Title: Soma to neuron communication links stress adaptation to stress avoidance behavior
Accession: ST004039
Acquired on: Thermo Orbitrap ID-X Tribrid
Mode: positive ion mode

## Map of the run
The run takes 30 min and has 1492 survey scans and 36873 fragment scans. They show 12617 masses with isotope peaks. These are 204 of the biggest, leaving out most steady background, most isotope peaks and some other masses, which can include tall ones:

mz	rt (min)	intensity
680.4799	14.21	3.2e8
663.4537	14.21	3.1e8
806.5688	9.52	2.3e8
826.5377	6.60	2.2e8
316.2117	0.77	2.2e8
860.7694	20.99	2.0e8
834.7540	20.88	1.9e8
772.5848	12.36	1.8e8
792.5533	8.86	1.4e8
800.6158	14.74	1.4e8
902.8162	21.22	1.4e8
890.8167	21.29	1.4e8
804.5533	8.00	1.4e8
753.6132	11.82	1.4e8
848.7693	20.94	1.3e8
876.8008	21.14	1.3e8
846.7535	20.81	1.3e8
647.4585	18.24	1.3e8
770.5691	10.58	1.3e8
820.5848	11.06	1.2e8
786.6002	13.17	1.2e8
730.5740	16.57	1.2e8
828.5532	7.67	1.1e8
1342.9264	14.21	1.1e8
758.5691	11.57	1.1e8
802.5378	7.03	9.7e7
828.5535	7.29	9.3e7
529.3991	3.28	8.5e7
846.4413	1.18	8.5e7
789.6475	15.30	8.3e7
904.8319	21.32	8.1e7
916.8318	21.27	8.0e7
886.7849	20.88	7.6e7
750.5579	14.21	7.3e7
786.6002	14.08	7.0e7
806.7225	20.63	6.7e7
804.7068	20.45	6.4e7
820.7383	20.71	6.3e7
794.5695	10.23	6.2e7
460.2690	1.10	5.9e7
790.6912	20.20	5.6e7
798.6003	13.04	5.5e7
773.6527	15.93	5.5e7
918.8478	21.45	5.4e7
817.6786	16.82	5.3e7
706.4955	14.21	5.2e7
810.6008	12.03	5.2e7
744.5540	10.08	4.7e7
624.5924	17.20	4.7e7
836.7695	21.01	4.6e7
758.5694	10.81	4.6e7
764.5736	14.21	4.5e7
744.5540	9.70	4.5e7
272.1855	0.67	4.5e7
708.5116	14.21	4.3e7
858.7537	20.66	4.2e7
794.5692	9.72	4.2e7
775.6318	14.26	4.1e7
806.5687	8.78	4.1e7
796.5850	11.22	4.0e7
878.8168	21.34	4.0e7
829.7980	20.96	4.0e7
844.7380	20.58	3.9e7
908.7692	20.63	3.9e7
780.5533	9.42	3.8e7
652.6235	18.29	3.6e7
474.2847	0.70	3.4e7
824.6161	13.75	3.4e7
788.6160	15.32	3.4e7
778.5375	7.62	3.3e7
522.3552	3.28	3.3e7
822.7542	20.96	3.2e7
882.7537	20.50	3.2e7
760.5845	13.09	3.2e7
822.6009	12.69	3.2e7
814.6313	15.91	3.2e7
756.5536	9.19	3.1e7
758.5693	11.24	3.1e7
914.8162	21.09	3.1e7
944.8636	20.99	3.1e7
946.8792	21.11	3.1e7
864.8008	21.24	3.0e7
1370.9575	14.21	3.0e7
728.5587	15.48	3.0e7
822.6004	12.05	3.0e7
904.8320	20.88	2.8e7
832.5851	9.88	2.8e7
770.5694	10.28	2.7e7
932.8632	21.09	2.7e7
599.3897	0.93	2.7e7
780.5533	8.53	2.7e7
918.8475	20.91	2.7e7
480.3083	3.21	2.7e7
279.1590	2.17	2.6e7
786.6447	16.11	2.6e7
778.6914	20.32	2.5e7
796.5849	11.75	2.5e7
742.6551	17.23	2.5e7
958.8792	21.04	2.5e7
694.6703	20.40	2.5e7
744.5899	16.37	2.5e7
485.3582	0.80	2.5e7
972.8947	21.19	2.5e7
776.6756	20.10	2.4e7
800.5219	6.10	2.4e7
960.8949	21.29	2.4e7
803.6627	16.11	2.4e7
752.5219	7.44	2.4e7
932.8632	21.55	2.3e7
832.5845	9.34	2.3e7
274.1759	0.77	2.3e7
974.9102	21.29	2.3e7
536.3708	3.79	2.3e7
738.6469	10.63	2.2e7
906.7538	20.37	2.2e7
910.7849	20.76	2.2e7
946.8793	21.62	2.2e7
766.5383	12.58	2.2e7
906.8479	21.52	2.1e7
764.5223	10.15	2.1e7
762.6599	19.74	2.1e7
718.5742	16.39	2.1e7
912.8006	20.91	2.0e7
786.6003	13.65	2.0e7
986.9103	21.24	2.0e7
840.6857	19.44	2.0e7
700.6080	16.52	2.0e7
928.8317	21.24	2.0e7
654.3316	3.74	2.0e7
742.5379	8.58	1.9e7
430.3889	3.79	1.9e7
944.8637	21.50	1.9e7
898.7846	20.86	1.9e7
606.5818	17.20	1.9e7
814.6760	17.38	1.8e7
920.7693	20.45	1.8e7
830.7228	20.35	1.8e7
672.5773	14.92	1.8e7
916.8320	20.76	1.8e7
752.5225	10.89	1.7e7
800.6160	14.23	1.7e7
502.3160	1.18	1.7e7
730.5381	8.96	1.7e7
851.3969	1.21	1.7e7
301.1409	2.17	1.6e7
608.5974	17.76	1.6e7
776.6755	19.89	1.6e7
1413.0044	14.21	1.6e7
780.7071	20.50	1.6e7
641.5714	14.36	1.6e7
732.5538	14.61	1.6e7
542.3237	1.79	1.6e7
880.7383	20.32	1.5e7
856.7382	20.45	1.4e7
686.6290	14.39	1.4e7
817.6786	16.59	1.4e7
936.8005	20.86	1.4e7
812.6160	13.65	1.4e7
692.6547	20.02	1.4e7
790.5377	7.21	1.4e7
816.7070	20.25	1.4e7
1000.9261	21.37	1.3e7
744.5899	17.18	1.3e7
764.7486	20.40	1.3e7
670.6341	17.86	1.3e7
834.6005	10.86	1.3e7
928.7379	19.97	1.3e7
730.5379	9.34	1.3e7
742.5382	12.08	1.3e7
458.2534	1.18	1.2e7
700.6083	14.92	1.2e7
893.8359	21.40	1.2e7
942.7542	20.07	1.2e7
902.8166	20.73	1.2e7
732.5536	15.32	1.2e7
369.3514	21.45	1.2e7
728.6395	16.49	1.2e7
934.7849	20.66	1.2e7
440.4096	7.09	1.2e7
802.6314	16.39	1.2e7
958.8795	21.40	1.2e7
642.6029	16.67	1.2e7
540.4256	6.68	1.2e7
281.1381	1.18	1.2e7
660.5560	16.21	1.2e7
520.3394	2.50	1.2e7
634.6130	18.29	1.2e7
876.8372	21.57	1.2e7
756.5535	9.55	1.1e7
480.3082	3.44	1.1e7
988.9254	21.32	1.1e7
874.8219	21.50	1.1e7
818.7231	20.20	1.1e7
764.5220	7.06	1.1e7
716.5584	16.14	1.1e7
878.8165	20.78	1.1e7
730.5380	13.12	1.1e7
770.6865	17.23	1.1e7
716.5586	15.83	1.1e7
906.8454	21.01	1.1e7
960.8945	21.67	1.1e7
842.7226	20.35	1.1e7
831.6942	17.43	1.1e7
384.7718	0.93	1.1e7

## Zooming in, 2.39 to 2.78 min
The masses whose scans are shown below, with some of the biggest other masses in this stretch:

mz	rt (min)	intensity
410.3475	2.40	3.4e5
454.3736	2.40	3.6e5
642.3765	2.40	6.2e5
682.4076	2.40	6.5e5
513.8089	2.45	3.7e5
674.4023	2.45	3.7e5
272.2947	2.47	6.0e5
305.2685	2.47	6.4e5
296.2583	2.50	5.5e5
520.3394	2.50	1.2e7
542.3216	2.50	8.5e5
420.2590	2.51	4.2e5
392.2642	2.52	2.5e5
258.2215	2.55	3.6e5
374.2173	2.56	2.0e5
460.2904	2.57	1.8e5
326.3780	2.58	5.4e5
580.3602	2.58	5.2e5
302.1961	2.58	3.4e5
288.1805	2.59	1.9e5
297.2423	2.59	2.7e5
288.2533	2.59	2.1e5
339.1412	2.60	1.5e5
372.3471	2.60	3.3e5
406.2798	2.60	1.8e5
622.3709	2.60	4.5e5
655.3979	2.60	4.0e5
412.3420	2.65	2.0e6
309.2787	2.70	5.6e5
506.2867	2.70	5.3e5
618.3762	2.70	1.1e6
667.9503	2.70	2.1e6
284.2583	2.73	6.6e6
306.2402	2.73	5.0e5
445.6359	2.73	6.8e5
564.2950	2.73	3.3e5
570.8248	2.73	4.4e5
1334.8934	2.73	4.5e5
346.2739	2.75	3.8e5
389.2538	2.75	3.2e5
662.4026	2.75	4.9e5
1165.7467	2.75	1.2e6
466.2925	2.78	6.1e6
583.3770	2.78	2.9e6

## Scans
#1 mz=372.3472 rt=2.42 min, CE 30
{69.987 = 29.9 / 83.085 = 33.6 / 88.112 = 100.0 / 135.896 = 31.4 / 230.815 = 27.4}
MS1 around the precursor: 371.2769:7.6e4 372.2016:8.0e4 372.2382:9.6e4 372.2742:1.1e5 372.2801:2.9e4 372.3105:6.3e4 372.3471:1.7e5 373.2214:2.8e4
The ion is C22H46NO3+.
Fragment ions: 83.085: C6H11+ | 88.112: C5H14N+

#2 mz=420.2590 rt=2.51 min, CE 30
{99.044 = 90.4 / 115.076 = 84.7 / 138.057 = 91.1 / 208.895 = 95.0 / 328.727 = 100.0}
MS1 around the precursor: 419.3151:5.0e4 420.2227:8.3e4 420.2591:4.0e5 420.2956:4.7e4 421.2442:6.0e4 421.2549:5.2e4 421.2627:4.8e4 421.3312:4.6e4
Tentative composition C20H38NO8+. This scan alone may not settle the call. Some main peaks are unassigned, so the spectrum may be mixed.

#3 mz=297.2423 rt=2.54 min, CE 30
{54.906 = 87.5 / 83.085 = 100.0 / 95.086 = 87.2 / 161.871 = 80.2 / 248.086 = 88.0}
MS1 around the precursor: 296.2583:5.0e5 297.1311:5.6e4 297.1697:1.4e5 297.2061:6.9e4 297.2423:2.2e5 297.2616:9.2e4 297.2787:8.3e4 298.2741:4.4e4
Tentative composition C18H33O3+. Some main peaks are unassigned, so the spectrum may be mixed. The spectrum may be mixed.

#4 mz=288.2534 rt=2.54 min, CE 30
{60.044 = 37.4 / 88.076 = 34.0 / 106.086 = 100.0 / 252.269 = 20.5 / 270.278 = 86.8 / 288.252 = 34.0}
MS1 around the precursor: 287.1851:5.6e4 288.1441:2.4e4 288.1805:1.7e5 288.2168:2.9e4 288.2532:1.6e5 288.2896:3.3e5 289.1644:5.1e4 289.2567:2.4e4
Likely Lauryl diethanolamide, CCCCCCCCCCCC(=O)N(CCO)CCO or a close isomer (C16H33NO3, [M+H]+). Likely class: Fatty Acyls. The spectrum may be mixed.
Fragment ions: 60.044: C2H6NO+ | 88.076: C4H10NO+ | 106.086: C4H12NO2+ | 288.252: precursor

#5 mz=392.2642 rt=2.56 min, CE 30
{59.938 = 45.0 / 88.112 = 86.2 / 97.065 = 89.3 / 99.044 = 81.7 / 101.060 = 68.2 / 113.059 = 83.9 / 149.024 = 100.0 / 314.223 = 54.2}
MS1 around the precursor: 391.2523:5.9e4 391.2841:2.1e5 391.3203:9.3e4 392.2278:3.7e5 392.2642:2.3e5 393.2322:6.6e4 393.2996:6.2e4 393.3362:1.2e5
Tentative composition C19H38NO7+. The spectrum may be mixed.
Fragment ions: 88.112: C5H14N+ | 97.065: C6H9O+ | 99.044: C5H7O2+ | 101.060: C5H9O2+ | 113.059: C6H9O2+ | 149.024: C8H5O3+

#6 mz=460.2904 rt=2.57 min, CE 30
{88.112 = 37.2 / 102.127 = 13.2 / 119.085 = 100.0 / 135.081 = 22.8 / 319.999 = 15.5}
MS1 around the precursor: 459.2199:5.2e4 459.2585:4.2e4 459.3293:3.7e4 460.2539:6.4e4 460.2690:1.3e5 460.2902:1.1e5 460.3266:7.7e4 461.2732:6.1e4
Fragments with one fitting formula: 119.085 C9H11+, 102.127 C6H16N+, 88.112 C5H14N+. The spectrum may be mixed.

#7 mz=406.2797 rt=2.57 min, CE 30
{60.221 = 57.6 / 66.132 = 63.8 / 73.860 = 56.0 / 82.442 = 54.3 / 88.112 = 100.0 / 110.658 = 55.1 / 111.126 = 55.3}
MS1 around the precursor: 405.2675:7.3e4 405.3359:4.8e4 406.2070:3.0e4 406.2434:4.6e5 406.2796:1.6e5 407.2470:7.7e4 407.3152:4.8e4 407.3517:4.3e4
Tentative composition C20H40NO7+. Another ion of the same compound would help confirm this. Some main peaks are unassigned, so the spectrum may be mixed. The spectrum may be mixed.

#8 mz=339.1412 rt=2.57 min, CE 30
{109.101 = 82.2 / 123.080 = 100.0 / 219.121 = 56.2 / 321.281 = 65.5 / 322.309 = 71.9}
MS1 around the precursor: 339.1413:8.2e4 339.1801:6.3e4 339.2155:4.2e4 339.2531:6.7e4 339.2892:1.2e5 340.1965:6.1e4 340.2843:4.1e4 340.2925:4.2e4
C15H24NaO7+; most likely C15H24O7 as [M+Na]+. No structure assigned. Another ion of the same compound would help confirm this. The spectrum may be mixed.
Fragment ions: 109.101: C8H13+ | 123.080: C8H11O+ | 219.121: C10H19O5+

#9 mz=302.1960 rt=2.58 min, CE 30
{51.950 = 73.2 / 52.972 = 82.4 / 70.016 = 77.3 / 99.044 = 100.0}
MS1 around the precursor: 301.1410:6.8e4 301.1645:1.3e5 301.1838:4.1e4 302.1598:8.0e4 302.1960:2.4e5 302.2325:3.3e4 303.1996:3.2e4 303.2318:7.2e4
Tentative composition C15H28NO5+.

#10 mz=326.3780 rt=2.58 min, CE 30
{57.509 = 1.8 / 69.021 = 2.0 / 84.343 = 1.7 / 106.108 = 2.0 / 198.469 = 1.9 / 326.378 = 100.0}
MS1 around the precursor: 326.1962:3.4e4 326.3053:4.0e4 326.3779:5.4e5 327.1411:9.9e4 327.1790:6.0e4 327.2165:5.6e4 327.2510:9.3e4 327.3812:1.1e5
Tentative composition C22H48N+. This scan alone may not settle the call.

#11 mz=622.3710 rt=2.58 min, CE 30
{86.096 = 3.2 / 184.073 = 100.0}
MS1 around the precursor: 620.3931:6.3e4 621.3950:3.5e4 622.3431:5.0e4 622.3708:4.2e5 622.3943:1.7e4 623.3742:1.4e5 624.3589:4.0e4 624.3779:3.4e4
A weak lead: PC 22:2;O2, C30H56NO10P, [M+H]+.
Fragment ions: 184.073: C5H15NO4P+

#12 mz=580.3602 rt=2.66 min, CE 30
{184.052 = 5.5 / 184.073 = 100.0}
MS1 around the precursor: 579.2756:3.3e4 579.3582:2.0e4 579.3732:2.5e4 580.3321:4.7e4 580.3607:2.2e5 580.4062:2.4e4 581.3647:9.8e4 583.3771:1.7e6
C28H55NO9P+; most likely C28H54NO9P as [M+H]+. No structure assigned. Likely class: Glycerophospholipids.
Fragment ions: 184.073: C5H15NO4P+

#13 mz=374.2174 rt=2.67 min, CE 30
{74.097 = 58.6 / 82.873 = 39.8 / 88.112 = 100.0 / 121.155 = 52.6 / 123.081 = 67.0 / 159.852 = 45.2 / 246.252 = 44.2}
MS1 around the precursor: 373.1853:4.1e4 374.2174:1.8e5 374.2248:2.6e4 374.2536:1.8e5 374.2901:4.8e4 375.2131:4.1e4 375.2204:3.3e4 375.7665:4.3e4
Tentative composition C18H32NO7+. This scan alone may not settle the call. The spectrum may be mixed.
Fragment ions: 74.097: C4H12N+ | 88.112: C5H14N+ | 123.081: C8H11O+

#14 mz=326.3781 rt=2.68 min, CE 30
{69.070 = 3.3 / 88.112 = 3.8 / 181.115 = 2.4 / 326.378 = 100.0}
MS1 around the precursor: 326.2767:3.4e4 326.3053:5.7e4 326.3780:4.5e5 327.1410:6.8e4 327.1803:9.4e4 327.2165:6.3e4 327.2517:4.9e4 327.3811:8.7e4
The ion is C22H48N+. Likely class: Organonitrogen compounds.
Fragment ions: 69.070: C5H9+ | 88.112: C5H14N+ | 326.378: precursor

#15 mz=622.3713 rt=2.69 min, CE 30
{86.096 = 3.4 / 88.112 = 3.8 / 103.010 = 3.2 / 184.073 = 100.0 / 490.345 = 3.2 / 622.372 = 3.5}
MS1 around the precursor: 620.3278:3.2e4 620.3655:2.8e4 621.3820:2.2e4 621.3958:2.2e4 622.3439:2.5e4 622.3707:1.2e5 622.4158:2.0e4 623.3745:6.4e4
A weak lead: PC 22:2;O2, C30H56NO10P, [M+H]+.
Fragment ions: 184.073: C5H15NO4P+ | 622.372: precursor

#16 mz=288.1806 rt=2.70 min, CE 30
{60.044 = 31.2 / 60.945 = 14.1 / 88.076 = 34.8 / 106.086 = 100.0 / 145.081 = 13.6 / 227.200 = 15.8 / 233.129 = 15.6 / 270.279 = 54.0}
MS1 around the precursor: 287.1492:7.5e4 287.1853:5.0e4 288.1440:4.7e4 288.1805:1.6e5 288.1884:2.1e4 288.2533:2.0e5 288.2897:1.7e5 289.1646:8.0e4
Tentative composition C14H26NO5+. The spectrum may be mixed.
Fragment ions: 60.044: C2H6NO+ | 88.076: C4H10NO+ | 106.086: C4H12NO2+

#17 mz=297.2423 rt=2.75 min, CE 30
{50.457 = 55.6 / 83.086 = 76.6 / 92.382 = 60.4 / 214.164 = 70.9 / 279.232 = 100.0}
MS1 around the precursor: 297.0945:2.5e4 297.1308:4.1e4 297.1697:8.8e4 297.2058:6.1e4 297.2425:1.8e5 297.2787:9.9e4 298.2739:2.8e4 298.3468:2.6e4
Probably FA 18:2;O, C18H32O3, as [M+H]+. Some main peaks are unassigned, so the spectrum may be mixed. The spectrum may be mixed.

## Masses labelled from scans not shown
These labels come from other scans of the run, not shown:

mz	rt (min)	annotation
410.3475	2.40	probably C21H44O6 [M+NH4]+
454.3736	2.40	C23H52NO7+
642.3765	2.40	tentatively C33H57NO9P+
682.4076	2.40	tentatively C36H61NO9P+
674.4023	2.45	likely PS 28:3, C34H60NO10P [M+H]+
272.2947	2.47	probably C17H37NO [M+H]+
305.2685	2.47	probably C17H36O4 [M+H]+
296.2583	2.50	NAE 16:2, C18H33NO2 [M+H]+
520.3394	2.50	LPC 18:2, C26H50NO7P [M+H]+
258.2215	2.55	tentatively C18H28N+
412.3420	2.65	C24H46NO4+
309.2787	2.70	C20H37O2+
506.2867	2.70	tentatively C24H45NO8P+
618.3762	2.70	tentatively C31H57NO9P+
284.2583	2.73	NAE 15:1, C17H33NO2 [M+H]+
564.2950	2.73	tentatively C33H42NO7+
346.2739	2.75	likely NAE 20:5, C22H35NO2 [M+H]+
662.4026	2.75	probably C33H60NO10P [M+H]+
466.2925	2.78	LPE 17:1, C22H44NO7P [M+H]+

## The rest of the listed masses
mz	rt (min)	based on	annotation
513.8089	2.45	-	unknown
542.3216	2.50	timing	probably [M+Na]+ of the molecule that gives 520.3394 (LPC 18:2)
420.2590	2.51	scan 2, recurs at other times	tentatively C20H38NO8+ (the spectrum may be mixed) (perhaps background, or a peak's tail)
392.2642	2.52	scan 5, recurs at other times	tentatively C19H38NO7+ (the spectrum may be mixed) (perhaps background, or a peak's tail)
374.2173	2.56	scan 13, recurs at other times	tentatively C18H32NO7+ (the spectrum may be mixed) (perhaps background, or a peak's tail)
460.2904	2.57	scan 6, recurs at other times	unknown (perhaps background, or a peak's tail)
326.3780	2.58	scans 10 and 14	tentatively C22H48N+
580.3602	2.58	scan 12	probably C28H54NO9P [M+H]+
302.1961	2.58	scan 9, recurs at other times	tentatively C15H28NO5+ (perhaps background, or a peak's tail)
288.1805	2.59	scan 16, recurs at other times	tentatively C14H26NO5+ (the spectrum may be mixed) (perhaps background, or a peak's tail)
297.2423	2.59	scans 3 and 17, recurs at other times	likely FA 18:2;O, C18H32O3 [M+H]+ (the spectrum may be mixed) (perhaps background, or a peak's tail)
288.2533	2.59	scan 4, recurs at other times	likely Lauryl diethanolamide or an isomer, C16H33NO3 [M+H]+ (the spectrum may be mixed), usually a lab contaminant (perhaps background, or a peak's tail)
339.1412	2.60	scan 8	probably C15H24O7 [M+Na]+ (the spectrum may be mixed)
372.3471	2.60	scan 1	C22H46NO3+
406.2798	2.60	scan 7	tentatively C20H40NO7+ (the spectrum may be mixed)
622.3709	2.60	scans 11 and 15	tentatively PC 22:2;O2, C30H56NO10P [M+H]+
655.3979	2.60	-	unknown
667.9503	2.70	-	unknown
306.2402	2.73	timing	probably [M+Na]+ of the molecule that gives 284.2583 (NAE 15:1)
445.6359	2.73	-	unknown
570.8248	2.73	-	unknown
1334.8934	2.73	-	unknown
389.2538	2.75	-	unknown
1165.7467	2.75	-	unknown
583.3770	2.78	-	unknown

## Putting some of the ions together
- At 2.50 min, 2 masses probably come from one molecule, LPC 18:2 (C26H50NO7P): 520.3394 [M+H]+ and 542.3216 [M+Na]+.
- At 2.73 min, 2 masses probably come from one molecule, NAE 15:1 (C17H33NO2): 284.2583 [M+H]+ and 306.2402 [M+Na]+.